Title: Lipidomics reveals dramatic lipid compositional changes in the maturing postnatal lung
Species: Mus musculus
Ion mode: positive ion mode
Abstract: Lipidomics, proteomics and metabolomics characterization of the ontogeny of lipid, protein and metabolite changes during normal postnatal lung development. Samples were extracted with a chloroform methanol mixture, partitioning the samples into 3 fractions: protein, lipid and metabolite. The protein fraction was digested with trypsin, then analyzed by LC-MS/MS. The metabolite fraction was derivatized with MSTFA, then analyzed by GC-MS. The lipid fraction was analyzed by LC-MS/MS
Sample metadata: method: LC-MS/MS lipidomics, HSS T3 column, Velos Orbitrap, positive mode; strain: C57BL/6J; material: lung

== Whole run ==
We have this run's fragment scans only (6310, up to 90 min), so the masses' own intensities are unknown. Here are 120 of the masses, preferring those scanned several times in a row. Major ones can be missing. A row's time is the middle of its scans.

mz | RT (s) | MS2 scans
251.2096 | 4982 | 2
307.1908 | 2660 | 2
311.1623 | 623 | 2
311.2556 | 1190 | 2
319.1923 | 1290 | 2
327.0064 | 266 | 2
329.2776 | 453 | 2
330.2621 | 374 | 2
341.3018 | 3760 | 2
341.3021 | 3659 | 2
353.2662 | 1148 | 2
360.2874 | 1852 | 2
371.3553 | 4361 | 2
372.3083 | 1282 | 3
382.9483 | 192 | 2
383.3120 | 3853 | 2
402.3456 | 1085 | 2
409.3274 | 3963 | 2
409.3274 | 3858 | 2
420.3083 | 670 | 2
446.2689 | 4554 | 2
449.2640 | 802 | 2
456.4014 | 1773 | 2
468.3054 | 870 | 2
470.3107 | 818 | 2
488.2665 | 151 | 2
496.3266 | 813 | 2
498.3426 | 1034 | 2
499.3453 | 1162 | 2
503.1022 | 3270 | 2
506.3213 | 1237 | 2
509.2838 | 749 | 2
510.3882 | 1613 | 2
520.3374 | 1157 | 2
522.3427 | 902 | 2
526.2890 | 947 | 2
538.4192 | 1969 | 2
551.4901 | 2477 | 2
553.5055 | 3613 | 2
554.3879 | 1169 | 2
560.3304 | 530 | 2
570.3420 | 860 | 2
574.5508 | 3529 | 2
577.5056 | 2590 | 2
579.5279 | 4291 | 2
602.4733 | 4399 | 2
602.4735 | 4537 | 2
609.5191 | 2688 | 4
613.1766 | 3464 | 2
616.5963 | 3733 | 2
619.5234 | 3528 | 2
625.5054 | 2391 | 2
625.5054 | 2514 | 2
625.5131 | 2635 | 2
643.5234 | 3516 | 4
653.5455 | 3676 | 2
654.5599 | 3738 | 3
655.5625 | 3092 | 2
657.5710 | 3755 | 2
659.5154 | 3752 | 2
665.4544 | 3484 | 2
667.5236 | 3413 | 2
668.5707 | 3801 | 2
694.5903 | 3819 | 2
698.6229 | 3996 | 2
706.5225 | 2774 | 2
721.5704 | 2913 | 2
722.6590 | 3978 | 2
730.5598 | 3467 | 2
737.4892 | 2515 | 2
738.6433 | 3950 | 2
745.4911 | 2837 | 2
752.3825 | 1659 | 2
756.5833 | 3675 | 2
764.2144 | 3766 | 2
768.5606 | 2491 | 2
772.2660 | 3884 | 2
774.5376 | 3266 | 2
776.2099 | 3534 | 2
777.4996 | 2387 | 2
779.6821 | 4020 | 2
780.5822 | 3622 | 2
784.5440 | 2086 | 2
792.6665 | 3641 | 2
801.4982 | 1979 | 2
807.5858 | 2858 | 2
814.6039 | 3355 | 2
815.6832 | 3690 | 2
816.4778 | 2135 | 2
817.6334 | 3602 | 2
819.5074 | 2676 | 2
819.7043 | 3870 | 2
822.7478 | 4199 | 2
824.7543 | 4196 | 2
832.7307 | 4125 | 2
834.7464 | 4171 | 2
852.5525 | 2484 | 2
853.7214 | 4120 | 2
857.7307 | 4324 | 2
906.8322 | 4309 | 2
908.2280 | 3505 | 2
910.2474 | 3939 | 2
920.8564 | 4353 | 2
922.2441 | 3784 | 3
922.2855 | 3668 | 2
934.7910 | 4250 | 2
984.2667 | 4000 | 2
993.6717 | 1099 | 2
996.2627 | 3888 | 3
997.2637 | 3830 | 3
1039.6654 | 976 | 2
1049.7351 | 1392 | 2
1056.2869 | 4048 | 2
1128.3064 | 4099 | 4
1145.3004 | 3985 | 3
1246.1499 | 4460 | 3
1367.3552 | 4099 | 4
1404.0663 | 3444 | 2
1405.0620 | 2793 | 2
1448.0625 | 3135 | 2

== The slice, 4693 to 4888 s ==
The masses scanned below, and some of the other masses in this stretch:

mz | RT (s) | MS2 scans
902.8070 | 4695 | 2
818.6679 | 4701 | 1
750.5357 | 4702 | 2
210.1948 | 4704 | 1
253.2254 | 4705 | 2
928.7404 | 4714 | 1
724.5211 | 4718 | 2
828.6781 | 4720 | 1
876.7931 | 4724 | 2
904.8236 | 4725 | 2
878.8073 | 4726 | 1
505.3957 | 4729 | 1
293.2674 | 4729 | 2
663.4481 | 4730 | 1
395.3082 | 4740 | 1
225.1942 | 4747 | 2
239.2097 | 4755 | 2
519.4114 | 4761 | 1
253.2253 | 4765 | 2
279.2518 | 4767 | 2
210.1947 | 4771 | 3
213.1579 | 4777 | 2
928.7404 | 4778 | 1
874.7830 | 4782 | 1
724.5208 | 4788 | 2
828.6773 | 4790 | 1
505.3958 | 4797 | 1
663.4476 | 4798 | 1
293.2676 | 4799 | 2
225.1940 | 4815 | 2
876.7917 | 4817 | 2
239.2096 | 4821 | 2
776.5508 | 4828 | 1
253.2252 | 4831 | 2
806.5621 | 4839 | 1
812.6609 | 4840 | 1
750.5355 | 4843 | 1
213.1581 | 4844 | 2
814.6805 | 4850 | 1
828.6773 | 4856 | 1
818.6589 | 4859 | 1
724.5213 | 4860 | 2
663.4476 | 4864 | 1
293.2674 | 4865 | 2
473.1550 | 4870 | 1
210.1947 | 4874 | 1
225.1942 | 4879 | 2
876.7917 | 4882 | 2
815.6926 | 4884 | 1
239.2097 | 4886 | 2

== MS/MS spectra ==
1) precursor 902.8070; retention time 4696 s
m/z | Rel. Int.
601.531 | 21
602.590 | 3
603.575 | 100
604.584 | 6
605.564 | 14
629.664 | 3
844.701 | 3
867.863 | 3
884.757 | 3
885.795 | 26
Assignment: Ion formula C57H108NO6+; adduct and structure open. A better scan would help confirm this.

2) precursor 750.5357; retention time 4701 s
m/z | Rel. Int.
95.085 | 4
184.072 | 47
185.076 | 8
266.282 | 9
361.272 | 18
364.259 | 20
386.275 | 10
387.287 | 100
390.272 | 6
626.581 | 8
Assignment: Ion formula C43H77NO7P+; adduct and structure open. Estimated probability 1.00. Likely class: Glycerophospholipids.
Peaks:
  m/z 626.581 C42H76NO2+ loss of CHO5P
  m/z 387.287 C25H39O3+
  m/z 364.259 C18H39NO4P+
  m/z 361.272 C23H37O3+
  m/z 266.282 C18H36N+
  m/z 184.072 C5H15NO4P+
  m/z 95.085 C7H11+

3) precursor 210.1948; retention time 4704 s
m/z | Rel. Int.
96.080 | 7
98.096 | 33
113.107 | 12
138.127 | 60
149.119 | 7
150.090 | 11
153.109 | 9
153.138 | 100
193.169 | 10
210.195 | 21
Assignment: C12H24N3+; most likely C12H23N3 as [M+H]+. No structure assigned. Estimated probability 0.85.
Peaks:
  m/z 210.195 precursor
  m/z 193.169 C12H21N2+ loss of NH3
  m/z 153.138 C9H17N2+ loss of C3H7N
  m/z 138.127 C9H16N+ loss of C3H8N2
  m/z 113.107 C6H13N2+ loss of C6H11N
  m/z 98.096 C6H12N+ loss of C6H12N2
  m/z 96.080 C6H10N+ loss of C6H14N2

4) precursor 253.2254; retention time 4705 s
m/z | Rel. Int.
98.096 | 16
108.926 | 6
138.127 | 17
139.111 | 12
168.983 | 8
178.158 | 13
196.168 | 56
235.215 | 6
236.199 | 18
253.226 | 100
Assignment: Ion formula C15H29N2O+; adduct and structure open. Estimated probability 0.99.
Peaks:
  m/z 253.226 precursor
  m/z 236.199 C15H26NO+ loss of NH3
  m/z 235.215 C15H27N2+ loss of H2O
  m/z 196.168 C12H22NO+ loss of C3H7N
  m/z 178.158 C12H20N+ loss of C3H9NO
  m/z 139.111 C9H15O+ loss of C6H14N2
  m/z 138.127 C9H16N+ loss of C6H13NO
  m/z 98.096 C6H12N+ loss of C9H17NO

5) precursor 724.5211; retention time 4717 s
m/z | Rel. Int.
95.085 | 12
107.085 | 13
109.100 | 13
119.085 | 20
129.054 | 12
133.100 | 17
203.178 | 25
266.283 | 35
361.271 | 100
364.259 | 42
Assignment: Ion formula C41H75NO7P+; adduct and structure open. Estimated probability 1.00. Likely class: Glycerophospholipids.
Peaks:
  m/z 364.259 C18H39NO4P+
  m/z 361.271 C23H37O3+
  m/z 266.283 C18H36N+
  m/z 203.178 C15H23+
  m/z 133.100 C10H13+
  m/z 129.054 C6H9O3+
  m/z 119.085 C9H11+
  m/z 109.100 C8H13+
  m/z 107.085 C8H11+
  m/z 95.085 C7H11+

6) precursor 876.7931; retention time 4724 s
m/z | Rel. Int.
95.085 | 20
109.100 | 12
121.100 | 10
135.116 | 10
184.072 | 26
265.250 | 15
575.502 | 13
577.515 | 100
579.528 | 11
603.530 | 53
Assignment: [M+NH4]+ of TG 52:2, C55H102O6 (rule-based lipid annotation).
Peaks:
  m/z 603.530 C39H71O4+
  m/z 577.515 C37H69O4+
  m/z 575.502 C37H67O4+
  m/z 265.250 C18H33O+
  m/z 135.116 C10H15+
  m/z 121.100 C9H13+
  m/z 109.100 C8H13+
  m/z 95.085 C7H11+

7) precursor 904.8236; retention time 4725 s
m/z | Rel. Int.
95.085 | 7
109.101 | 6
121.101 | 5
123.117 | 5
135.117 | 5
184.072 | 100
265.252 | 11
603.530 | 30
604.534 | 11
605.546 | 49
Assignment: [M+NH4]+ of TG 54:2, C57H106O6 (rule-based lipid annotation).
Peaks:
  m/z 605.546 C39H73O4+
  m/z 603.530 C39H71O4+
  m/z 265.252 C18H33O+
  m/z 135.117 C10H15+
  m/z 123.117 C9H15+
  m/z 121.101 C9H13+
  m/z 109.101 C8H13+
  m/z 95.085 C7H11+

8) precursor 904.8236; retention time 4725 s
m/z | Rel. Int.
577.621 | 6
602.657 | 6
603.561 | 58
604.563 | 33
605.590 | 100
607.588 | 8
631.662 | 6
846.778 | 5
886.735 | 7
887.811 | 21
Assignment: Best ion formula, uncertain: C57H110NO6+.

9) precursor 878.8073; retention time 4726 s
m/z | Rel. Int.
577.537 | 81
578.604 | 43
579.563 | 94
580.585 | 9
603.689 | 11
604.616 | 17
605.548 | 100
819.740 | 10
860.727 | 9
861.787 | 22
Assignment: Best ion formula, uncertain: C55H108NO6+. Estimated probability 0.74. Likely class: Glycerolipids.
Peaks:
  m/z 861.787 C55H105O6+ loss of NH3
  m/z 819.740 C52H99O6+ loss of C3H9N
  m/z 605.548 C39H73O4+

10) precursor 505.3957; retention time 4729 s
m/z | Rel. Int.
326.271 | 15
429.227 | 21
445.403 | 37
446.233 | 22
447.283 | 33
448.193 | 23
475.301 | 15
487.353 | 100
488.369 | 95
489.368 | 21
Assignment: Best ion formula, uncertain: C30H53N2O4+.

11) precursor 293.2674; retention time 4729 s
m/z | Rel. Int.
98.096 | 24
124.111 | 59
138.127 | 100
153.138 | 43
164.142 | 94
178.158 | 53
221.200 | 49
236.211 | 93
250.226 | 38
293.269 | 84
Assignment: C17H33N4+; most likely C17H32N4 as [M+H]+. No structure assigned. Estimated probability 0.95.
Peaks:
  m/z 293.269 precursor
  m/z 250.226 C15H28N3+ loss of C2H5N
  m/z 236.211 C14H26N3+ loss of C3H7N
  m/z 221.200 C14H25N2+ loss of C3H8N2
  m/z 178.158 C12H20N+ loss of C5H13N3
  m/z 164.142 C11H18N+ loss of C6H15N3
  m/z 153.138 C9H17N2+ loss of C8H16N2
  m/z 138.127 C9H16N+ loss of C8H17N3
  m/z 124.111 C8H14N+ loss of C9H19N3
  m/z 98.096 C6H12N+ loss of C11H21N3

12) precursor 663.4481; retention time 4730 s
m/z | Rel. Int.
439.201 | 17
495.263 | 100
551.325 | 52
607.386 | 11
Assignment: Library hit: Tris(2,4-di-tert-butylphenyl)phosphate; C42H63O4P; [M+H]+; CC(C)(C)c1ccc(OP(=O)(Oc2ccc(C(C)(C)C)cc2C(C)(C)C)Oc2ccc(C(C)(C)C)cc2C(C)(C)C)c(C(C)(C)C)c1. Class: Organic acids and derivatives / Organic phosphoric acids and derivatives.
Peaks:
  m/z 607.386 C38H56O4P+ loss of C4H8
  m/z 551.325 C34H48O4P+ loss of C8H16
  m/z 495.263 C30H40O4P+ loss of C12H24
  m/z 439.201 C26H32O4P+

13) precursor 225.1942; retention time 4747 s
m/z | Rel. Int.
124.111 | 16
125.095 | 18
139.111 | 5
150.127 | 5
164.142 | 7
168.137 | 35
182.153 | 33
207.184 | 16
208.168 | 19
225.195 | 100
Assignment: C13H25N2O+; most likely C13H24N2O as [M+H]+. No structure assigned. Estimated probability 0.79.
Peaks:
  m/z 225.195 precursor
  m/z 208.168 C13H22NO+ loss of NH3
  m/z 207.184 C13H23N2+ loss of H2O
  m/z 182.153 C11H20NO+ loss of C2H5N
  m/z 168.137 C10H18NO+ loss of C3H7N
  m/z 164.142 C11H18N+ loss of C2H7NO
  m/z 150.127 C10H16N+ loss of C3H9NO
  m/z 139.111 C9H15O+ loss of C4H10N2
  m/z 125.095 C8H13O+ loss of C5H12N2
  m/z 124.111 C8H14N+ loss of C5H11NO

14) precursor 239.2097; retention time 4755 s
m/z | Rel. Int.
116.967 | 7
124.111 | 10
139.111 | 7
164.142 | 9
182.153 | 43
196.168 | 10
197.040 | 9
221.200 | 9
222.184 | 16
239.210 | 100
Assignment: C14H27N2O+; most likely C14H26N2O as [M+H]+. No structure assigned. Estimated probability 0.72.
Peaks:
  m/z 239.210 precursor
  m/z 222.184 C14H24NO+ loss of NH3
  m/z 221.200 C14H25N2+ loss of H2O
  m/z 196.168 C12H22NO+ loss of C2H5N
  m/z 182.153 C11H20NO+ loss of C3H7N
  m/z 164.142 C11H18N+ loss of C3H9NO
  m/z 139.111 C9H15O+ loss of C5H12N2
  m/z 124.111 C8H14N+ loss of C6H13NO

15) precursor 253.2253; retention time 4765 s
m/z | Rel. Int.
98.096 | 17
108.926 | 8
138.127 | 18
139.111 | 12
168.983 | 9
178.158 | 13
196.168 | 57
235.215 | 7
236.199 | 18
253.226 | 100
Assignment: Ion formula C15H29N2O+; adduct and structure open. Estimated probability 0.99.
Peaks:
  m/z 253.226 precursor
  m/z 236.199 C15H26NO+ loss of NH3
  m/z 235.215 C15H27N2+ loss of H2O
  m/z 196.168 C12H22NO+ loss of C3H7N
  m/z 178.158 C12H20N+ loss of C3H9NO
  m/z 139.111 C9H15O+ loss of C6H14N2
  m/z 138.127 C9H16N+ loss of C6H13NO
  m/z 98.096 C6H12N+ loss of C9H17NO

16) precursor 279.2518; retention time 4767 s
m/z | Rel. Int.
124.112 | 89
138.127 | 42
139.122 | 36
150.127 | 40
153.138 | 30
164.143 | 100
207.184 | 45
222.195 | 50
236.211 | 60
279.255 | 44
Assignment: C16H31N4+; most likely C16H30N4 as [M+H]+. No structure assigned. Estimated probability 0.74.
Peaks:
  m/z 279.255 precursor
  m/z 236.211 C14H26N3+ loss of C2H5N
  m/z 222.195 C13H24N3+ loss of C3H7N
  m/z 207.184 C13H23N2+ loss of C3H8N2
  m/z 164.143 C11H18N+ loss of C5H13N3
  m/z 153.138 C9H17N2+ loss of C7H14N2
  m/z 150.127 C10H16N+ loss of C6H15N3
  m/z 139.122 C8H15N2+ loss of C8H16N2
  m/z 138.127 C9H16N+ loss of C7H15N3
  m/z 124.112 C8H14N+ loss of C8H17N3

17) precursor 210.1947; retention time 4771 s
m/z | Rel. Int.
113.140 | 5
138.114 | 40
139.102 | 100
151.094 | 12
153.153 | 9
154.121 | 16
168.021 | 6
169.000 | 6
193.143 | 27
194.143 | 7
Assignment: Ion formula C12H24N3+; adduct and structure open. A better scan would help confirm this. Much of the strong signal is not assigned to this ion.

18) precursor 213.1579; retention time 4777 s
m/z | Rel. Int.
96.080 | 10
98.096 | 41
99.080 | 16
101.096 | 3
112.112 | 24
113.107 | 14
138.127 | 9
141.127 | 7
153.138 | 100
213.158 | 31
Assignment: Ion formula C11H21N2O2+; adduct and structure open. Estimated probability 0.99.
Peaks:
  m/z 213.158 precursor
  m/z 153.138 C9H17N2+ loss of C2H4O2
  m/z 141.127 C9H17O+ loss of C2H4N2O
  m/z 138.127 C9H16N+ loss of C2H5NO2
  m/z 113.107 C6H13N2+ loss of C5H8O2
  m/z 112.112 C7H14N+ loss of C4H7NO2
  m/z 99.080 C6H11O+ loss of C5H10N2O
  m/z 98.096 C6H12N+ loss of C5H9NO2
  m/z 96.080 C6H10N+ loss of C5H11NO2

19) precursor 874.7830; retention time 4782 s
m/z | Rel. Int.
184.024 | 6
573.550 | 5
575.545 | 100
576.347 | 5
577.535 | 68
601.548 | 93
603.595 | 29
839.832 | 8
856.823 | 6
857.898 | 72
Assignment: Best ion formula, uncertain: C55H104NO6+.

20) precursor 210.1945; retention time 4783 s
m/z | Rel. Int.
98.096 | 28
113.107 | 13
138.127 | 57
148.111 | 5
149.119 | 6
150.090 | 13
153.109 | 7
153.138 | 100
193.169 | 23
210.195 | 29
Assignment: C12H24N3+; most likely C12H23N3 as [M+H]+. No structure assigned. Estimated probability 0.85.
Peaks:
  m/z 210.195 precursor
  m/z 193.169 C12H21N2+ loss of NH3
  m/z 153.138 C9H17N2+ loss of C3H7N
  m/z 138.127 C9H16N+ loss of C3H8N2
  m/z 113.107 C6H13N2+ loss of C6H11N
  m/z 98.096 C6H12N+ loss of C6H12N2

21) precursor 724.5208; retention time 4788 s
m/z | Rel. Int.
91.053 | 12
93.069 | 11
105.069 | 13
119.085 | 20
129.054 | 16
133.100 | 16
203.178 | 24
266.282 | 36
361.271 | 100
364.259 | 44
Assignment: Ion formula C41H75NO7P+; adduct and structure open. Estimated probability 1.00. Likely class: Glycerophospholipids.
Peaks:
  m/z 364.259 C18H39NO4P+
  m/z 361.271 C23H37O3+
  m/z 266.282 C18H36N+
  m/z 203.178 C15H23+
  m/z 133.100 C10H13+
  m/z 129.054 C6H9O3+
  m/z 119.085 C9H11+
  m/z 105.069 C8H9+
  m/z 93.069 C7H9+
  m/z 91.053 C7H7+

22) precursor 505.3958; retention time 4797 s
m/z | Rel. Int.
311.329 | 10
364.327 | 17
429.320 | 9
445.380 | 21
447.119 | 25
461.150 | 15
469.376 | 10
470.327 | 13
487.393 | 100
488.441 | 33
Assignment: Best ion formula, uncertain: C30H53N2O4+.

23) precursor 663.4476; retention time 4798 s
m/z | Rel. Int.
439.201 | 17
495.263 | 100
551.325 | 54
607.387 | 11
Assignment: Tris(2,4-di-tert-butylphenyl)phosphate, C42H63O4P, [M+H]+, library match (level 2). SMILES CC(C)(C)c1ccc(OP(=O)(Oc2ccc(C(C)(C)C)cc2C(C)(C)C)Oc2ccc(C(C)(C)C)cc2C(C)(C)C)c(C(C)(C)C)c1. Class: Organic acids and derivatives / Organic phosphoric acids and derivatives.
Peaks:
  m/z 607.387 C38H56O4P+ loss of C4H8
  m/z 551.325 C34H48O4P+ loss of C8H16
  m/z 495.263 C30H40O4P+ loss of C12H24
  m/z 439.201 C26H32O4P+

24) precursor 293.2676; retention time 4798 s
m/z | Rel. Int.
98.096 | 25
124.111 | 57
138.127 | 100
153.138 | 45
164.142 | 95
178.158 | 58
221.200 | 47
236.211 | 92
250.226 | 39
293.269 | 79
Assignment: C17H33N4+; most likely C17H32N4 as [M+H]+. No structure assigned. Estimated probability 0.95.
Peaks:
  m/z 293.269 precursor
  m/z 250.226 C15H28N3+ loss of C2H5N
  m/z 236.211 C14H26N3+ loss of C3H7N
  m/z 221.200 C14H25N2+ loss of C3H8N2
  m/z 178.158 C12H20N+ loss of C5H13N3
  m/z 164.142 C11H18N+ loss of C6H15N3
  m/z 153.138 C9H17N2+ loss of C8H16N2
  m/z 138.127 C9H16N+ loss of C8H17N3
  m/z 124.111 C8H14N+ loss of C9H19N3
  m/z 98.096 C6H12N+ loss of C11H21N3

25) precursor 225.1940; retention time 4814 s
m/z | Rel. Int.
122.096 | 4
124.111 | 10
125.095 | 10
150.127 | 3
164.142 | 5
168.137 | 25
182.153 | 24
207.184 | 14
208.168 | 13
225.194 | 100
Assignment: C13H25N2O+; most likely C13H24N2O as [M+H]+. No structure assigned. Estimated probability 0.79.
Peaks:
  m/z 225.194 precursor
  m/z 208.168 C13H22NO+ loss of NH3
  m/z 207.184 C13H23N2+ loss of H2O
  m/z 182.153 C11H20NO+ loss of C2H5N
  m/z 168.137 C10H18NO+ loss of C3H7N
  m/z 164.142 C11H18N+ loss of C2H7NO
  m/z 150.127 C10H16N+ loss of C3H9NO
  m/z 125.095 C8H13O+ loss of C5H12N2
  m/z 124.111 C8H14N+ loss of C5H11NO
  m/z 122.096 C8H12N+ loss of C5H13NO

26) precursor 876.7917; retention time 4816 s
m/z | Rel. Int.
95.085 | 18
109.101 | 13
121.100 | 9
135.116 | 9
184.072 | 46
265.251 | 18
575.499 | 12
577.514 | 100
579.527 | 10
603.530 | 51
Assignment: triacylglycerol; TG 52:2; C55H102O6; [M+NH4]+.
Peaks:
  m/z 603.530 C39H71O4+
  m/z 577.514 C37H69O4+
  m/z 575.499 C37H67O4+
  m/z 265.251 C18H33O+
  m/z 135.116 C10H15+
  m/z 121.100 C9H13+
  m/z 109.101 C8H13+
  m/z 95.085 C7H11+

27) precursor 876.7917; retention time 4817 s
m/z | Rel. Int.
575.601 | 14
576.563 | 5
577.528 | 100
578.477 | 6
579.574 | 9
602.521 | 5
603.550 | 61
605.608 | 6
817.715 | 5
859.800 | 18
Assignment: Ion formula C55H106NO6+; adduct and structure open. A better scan would help confirm this.

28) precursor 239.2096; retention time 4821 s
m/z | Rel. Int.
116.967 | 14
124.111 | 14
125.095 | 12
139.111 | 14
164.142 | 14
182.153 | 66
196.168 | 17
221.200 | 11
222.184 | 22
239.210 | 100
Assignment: C14H27N2O+; most likely C14H26N2O as [M+H]+. No structure assigned. Estimated probability 0.72.
Peaks:
  m/z 239.210 precursor
  m/z 222.184 C14H24NO+ loss of NH3
  m/z 221.200 C14H25N2+ loss of H2O
  m/z 196.168 C12H22NO+ loss of C2H5N
  m/z 182.153 C11H20NO+ loss of C3H7N
  m/z 164.142 C11H18N+ loss of C3H9NO
  m/z 139.111 C9H15O+ loss of C5H12N2
  m/z 125.095 C8H13O+ loss of C6H14N2
  m/z 124.111 C8H14N+ loss of C6H13NO

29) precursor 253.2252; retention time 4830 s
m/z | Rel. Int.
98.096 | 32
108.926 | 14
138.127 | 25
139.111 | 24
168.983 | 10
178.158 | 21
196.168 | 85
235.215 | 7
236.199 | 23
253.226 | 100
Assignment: Ion formula C15H29N2O+; adduct and structure open. Estimated probability 0.99.
Peaks:
  m/z 253.226 precursor
  m/z 236.199 C15H26NO+ loss of NH3
  m/z 235.215 C15H27N2+ loss of H2O
  m/z 196.168 C12H22NO+ loss of C3H7N
  m/z 178.158 C12H20N+ loss of C3H9NO
  m/z 139.111 C9H15O+ loss of C6H14N2
  m/z 138.127 C9H16N+ loss of C6H13NO
  m/z 98.096 C6H12N+ loss of C9H17NO

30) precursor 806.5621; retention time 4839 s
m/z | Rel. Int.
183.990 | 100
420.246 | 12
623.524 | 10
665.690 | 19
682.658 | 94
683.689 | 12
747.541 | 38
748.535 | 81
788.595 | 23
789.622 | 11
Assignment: Best ion formula, uncertain: C46H81NO8P+.

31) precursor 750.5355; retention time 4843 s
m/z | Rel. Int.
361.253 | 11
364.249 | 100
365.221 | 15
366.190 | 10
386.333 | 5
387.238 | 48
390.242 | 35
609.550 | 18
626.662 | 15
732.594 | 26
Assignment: Best ion formula, uncertain: C43H77NO7P+. A better scan would help confirm this. Estimated probability 0.75.
Peaks:
  m/z 390.242 C26H32NO2+
  m/z 387.238 C23H33NO4+•
  m/z 365.221 C21H34O3P+

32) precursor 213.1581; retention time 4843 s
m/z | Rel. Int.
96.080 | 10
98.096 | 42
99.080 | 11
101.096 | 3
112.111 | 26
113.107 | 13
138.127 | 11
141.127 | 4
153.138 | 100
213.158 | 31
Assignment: Ion formula C11H21N2O2+; adduct and structure open. Estimated probability 0.99.
Peaks:
  m/z 213.158 precursor
  m/z 153.138 C9H17N2+ loss of C2H4O2
  m/z 141.127 C9H17O+ loss of C2H4N2O
  m/z 138.127 C9H16N+ loss of C2H5NO2
  m/z 113.107 C6H13N2+ loss of C5H8O2
  m/z 112.111 C7H14N+ loss of C4H7NO2
  m/z 99.080 C6H11O+ loss of C5H10N2O
  m/z 98.096 C6H12N+ loss of C5H9NO2
  m/z 96.080 C6H10N+ loss of C5H11NO2

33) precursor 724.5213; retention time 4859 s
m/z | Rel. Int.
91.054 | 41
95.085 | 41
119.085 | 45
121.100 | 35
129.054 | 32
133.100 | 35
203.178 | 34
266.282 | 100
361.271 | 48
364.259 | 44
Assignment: Ion formula C41H75NO7P+; adduct and structure open. Estimated probability 1.00. Likely class: Glycerophospholipids.
Peaks:
  m/z 364.259 C18H39NO4P+
  m/z 361.271 C23H37O3+
  m/z 266.282 C18H36N+
  m/z 203.178 C15H23+
  m/z 133.100 C10H13+
  m/z 129.054 C6H9O3+
  m/z 121.100 C9H13+
  m/z 119.085 C9H11+
  m/z 95.085 C7H11+
  m/z 91.054 C7H7+

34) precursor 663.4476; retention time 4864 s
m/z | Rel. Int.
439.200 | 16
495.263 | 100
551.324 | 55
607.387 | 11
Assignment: C42H63O4P, seen as [M+H]+. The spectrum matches Tris(2,4-di-tert-butylphenyl)phosphate, CC(C)(C)c1ccc(OP(=O)(Oc2ccc(C(C)(C)C)cc2C(C)(C)C)Oc2ccc(C(C)(C)C)cc2C(C)(C)C)c(C(C)(C)C)c1 (MSI level 2). Class: Organic acids and derivatives / Organic phosphoric acids and derivatives.
Peaks:
  m/z 607.387 C38H56O4P+ loss of C4H8
  m/z 551.324 C34H48O4P+ loss of C8H16
  m/z 495.263 C30H40O4P+ loss of C12H24
  m/z 439.200 C26H32O4P+

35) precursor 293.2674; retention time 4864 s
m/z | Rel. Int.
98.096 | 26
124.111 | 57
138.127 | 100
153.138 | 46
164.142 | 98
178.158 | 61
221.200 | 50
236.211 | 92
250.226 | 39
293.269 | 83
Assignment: C17H33N4+; most likely C17H32N4 as [M+H]+. No structure assigned. Estimated probability 0.95.
Peaks:
  m/z 293.269 precursor
  m/z 250.226 C15H28N3+ loss of C2H5N
  m/z 236.211 C14H26N3+ loss of C3H7N
  m/z 221.200 C14H25N2+ loss of C3H8N2
  m/z 178.158 C12H20N+ loss of C5H13N3
  m/z 164.142 C11H18N+ loss of C6H15N3
  m/z 153.138 C9H17N2+ loss of C8H16N2
  m/z 138.127 C9H16N+ loss of C8H17N3
  m/z 124.111 C8H14N+ loss of C9H19N3
  m/z 98.096 C6H12N+ loss of C11H21N3

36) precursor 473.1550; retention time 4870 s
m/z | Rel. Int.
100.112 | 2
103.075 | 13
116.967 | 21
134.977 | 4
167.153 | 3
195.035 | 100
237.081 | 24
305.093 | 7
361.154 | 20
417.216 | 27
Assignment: Small ions: 103.075 C5H11O2+. Formula candidates: C20H29N2O9S+ 0.09.

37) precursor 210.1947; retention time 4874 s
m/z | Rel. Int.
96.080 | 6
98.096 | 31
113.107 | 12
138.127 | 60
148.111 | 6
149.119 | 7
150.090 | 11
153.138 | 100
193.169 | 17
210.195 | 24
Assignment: C12H24N3+; most likely C12H23N3 as [M+H]+. No structure assigned. Estimated probability 0.85.
Peaks:
  m/z 210.195 precursor
  m/z 193.169 C12H21N2+ loss of NH3
  m/z 153.138 C9H17N2+ loss of C3H7N
  m/z 138.127 C9H16N+ loss of C3H8N2
  m/z 113.107 C6H13N2+ loss of C6H11N
  m/z 98.096 C6H12N+ loss of C6H12N2
  m/z 96.080 C6H10N+ loss of C6H14N2

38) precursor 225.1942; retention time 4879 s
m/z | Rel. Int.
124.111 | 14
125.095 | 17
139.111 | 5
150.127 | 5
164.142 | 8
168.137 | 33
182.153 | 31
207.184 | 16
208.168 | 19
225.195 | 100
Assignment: C13H25N2O+; most likely C13H24N2O as [M+H]+. No structure assigned. Estimated probability 0.79.
Peaks:
  m/z 225.195 precursor
  m/z 208.168 C13H22NO+ loss of NH3
  m/z 207.184 C13H23N2+ loss of H2O
  m/z 182.153 C11H20NO+ loss of C2H5N
  m/z 168.137 C10H18NO+ loss of C3H7N
  m/z 164.142 C11H18N+ loss of C2H7NO
  m/z 150.127 C10H16N+ loss of C3H9NO
  m/z 139.111 C9H15O+ loss of C4H10N2
  m/z 125.095 C8H13O+ loss of C5H12N2
  m/z 124.111 C8H14N+ loss of C5H11NO

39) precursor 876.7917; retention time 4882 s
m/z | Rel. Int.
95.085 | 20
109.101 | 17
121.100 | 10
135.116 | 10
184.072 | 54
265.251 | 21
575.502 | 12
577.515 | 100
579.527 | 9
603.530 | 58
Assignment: Level 3: TG 52:2 | C55H102O6 | [M+NH4]+.
Peaks:
  m/z 603.530 C39H71O4+
  m/z 577.515 C37H69O4+
  m/z 575.502 C37H67O4+
  m/z 265.251 C18H33O+
  m/z 135.116 C10H15+
  m/z 121.100 C9H13+
  m/z 109.101 C8H13+
  m/z 95.085 C7H11+

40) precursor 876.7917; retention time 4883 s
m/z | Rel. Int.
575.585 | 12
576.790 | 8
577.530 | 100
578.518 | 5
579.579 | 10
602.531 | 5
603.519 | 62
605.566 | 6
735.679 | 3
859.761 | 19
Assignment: Ion formula C55H106NO6+; adduct and structure open. A better scan would help confirm this.

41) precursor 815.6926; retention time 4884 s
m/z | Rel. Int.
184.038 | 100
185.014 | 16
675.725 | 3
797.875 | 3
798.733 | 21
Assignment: Best ion formula, uncertain: C47H96N2O6P+.

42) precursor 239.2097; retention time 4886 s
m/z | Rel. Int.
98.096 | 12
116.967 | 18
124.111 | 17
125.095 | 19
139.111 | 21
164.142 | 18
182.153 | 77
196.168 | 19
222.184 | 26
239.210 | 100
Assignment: C14H27N2O+; most likely C14H26N2O as [M+H]+. No structure assigned. Estimated probability 0.72.
Peaks:
  m/z 239.210 precursor
  m/z 222.184 C14H24NO+ loss of NH3
  m/z 196.168 C12H22NO+ loss of C2H5N
  m/z 182.153 C11H20NO+ loss of C3H7N
  m/z 164.142 C11H18N+ loss of C3H9NO
  m/z 139.111 C9H15O+ loss of C5H12N2
  m/z 125.095 C8H13O+ loss of C6H14N2
  m/z 124.111 C8H14N+ loss of C6H13NO
  m/z 98.096 C6H12N+ loss of C8H15NO

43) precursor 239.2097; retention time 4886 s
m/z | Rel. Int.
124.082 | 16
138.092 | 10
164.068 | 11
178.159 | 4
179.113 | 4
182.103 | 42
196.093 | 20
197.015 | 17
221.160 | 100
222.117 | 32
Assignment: Ion formula C14H27N2O+; adduct and structure open. A better scan would help confirm this. Much of the strong signal is not assigned to this ion.

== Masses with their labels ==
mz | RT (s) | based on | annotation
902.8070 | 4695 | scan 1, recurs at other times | probably C57H108NO6+ (perhaps background, or a peak's tail)
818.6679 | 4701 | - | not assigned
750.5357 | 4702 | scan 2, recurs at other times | C43H77NO7P+ (perhaps background, or a peak's tail)
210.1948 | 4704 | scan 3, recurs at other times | probably C12H23N3 [M+H]+ (perhaps background, or a peak's tail)
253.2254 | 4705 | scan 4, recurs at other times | C15H29N2O+ (perhaps background, or a peak's tail)
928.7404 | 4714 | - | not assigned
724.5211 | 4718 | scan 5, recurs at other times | C41H75NO7P+ (perhaps background, or a peak's tail)
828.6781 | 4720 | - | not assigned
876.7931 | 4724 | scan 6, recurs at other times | TG 52:2, C55H102O6 [M+NH4]+ (perhaps background, or a peak's tail)
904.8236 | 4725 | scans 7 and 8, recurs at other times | TG 54:2, C57H106O6 [M+NH4]+ (perhaps background, or a peak's tail)
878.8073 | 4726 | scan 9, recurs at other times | tentatively C55H108NO6+ (perhaps background, or a peak's tail)
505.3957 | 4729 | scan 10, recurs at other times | tentatively C30H53N2O4+ (perhaps background, or a peak's tail)
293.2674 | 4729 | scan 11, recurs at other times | probably C17H32N4 [M+H]+ (perhaps background, or a peak's tail)
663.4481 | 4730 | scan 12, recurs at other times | putatively Tris(2,4-di-tert-butylphenyl)phosphate, C42H63O4P [M+H]+, usually a lab contaminant (perhaps background, or a peak's tail)
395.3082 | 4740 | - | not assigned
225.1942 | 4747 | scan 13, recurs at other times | probably C13H24N2O [M+H]+ (perhaps background, or a peak's tail)
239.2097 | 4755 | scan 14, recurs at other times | probably C14H26N2O [M+H]+ (perhaps background, or a peak's tail)
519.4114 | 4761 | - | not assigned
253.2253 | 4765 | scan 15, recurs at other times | C15H29N2O+ (perhaps background, or a peak's tail)
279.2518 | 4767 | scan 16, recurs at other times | probably C16H30N4 [M+H]+ (perhaps background, or a peak's tail)
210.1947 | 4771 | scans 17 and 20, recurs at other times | probably C12H23N3 [M+H]+ (perhaps background, or a peak's tail)
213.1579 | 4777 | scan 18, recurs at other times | C11H21N2O2+ (perhaps background, or a peak's tail)
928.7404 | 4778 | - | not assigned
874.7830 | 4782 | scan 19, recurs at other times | tentatively C55H104NO6+ (perhaps background, or a peak's tail)
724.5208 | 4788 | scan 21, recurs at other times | C41H75NO7P+ (perhaps background, or a peak's tail)
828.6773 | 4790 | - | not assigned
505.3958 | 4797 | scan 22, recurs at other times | tentatively C30H53N2O4+ (perhaps background, or a peak's tail)
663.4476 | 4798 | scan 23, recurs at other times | putatively Tris(2,4-di-tert-butylphenyl)phosphate, C42H63O4P [M+H]+, usually a lab contaminant (perhaps background, or a peak's tail)
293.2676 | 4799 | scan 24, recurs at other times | probably C17H32N4 [M+H]+ (perhaps background, or a peak's tail)
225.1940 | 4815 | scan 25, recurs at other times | probably C13H24N2O [M+H]+ (perhaps background, or a peak's tail)
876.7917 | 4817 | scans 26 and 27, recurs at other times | TG 52:2, C55H102O6 [M+NH4]+ (perhaps background, or a peak's tail)
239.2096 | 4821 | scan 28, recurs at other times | probably C14H26N2O [M+H]+ (perhaps background, or a peak's tail)
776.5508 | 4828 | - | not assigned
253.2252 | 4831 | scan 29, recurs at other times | C15H29N2O+ (perhaps background, or a peak's tail)
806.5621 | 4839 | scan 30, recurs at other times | tentatively C46H81NO8P+ (perhaps background, or a peak's tail)
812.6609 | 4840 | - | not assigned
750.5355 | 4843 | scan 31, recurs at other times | tentatively C43H77NO7P+ (perhaps background, or a peak's tail)
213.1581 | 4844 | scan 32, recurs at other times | C11H21N2O2+ (perhaps background, or a peak's tail)
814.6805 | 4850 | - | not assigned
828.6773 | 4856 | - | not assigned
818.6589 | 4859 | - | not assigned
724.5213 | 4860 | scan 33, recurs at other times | C41H75NO7P+ (perhaps background, or a peak's tail)
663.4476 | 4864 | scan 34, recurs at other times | putatively Tris(2,4-di-tert-butylphenyl)phosphate, C42H63O4P [M+H]+, usually a lab contaminant (perhaps background, or a peak's tail)
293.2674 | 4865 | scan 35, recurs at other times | probably C17H32N4 [M+H]+ (perhaps background, or a peak's tail)
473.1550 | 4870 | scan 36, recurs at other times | not assigned (perhaps background, or a peak's tail)
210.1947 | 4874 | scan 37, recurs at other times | probably C12H23N3 [M+H]+ (perhaps background, or a peak's tail)
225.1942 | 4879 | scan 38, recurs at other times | probably C13H24N2O [M+H]+ (perhaps background, or a peak's tail)
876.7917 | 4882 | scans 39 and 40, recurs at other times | TG 52:2, C55H102O6 [M+NH4]+ (perhaps background, or a peak's tail)
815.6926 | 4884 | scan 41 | tentatively C47H96N2O6P+
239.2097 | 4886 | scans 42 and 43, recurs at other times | probably C14H26N2O [M+H]+ (perhaps background, or a peak's tail)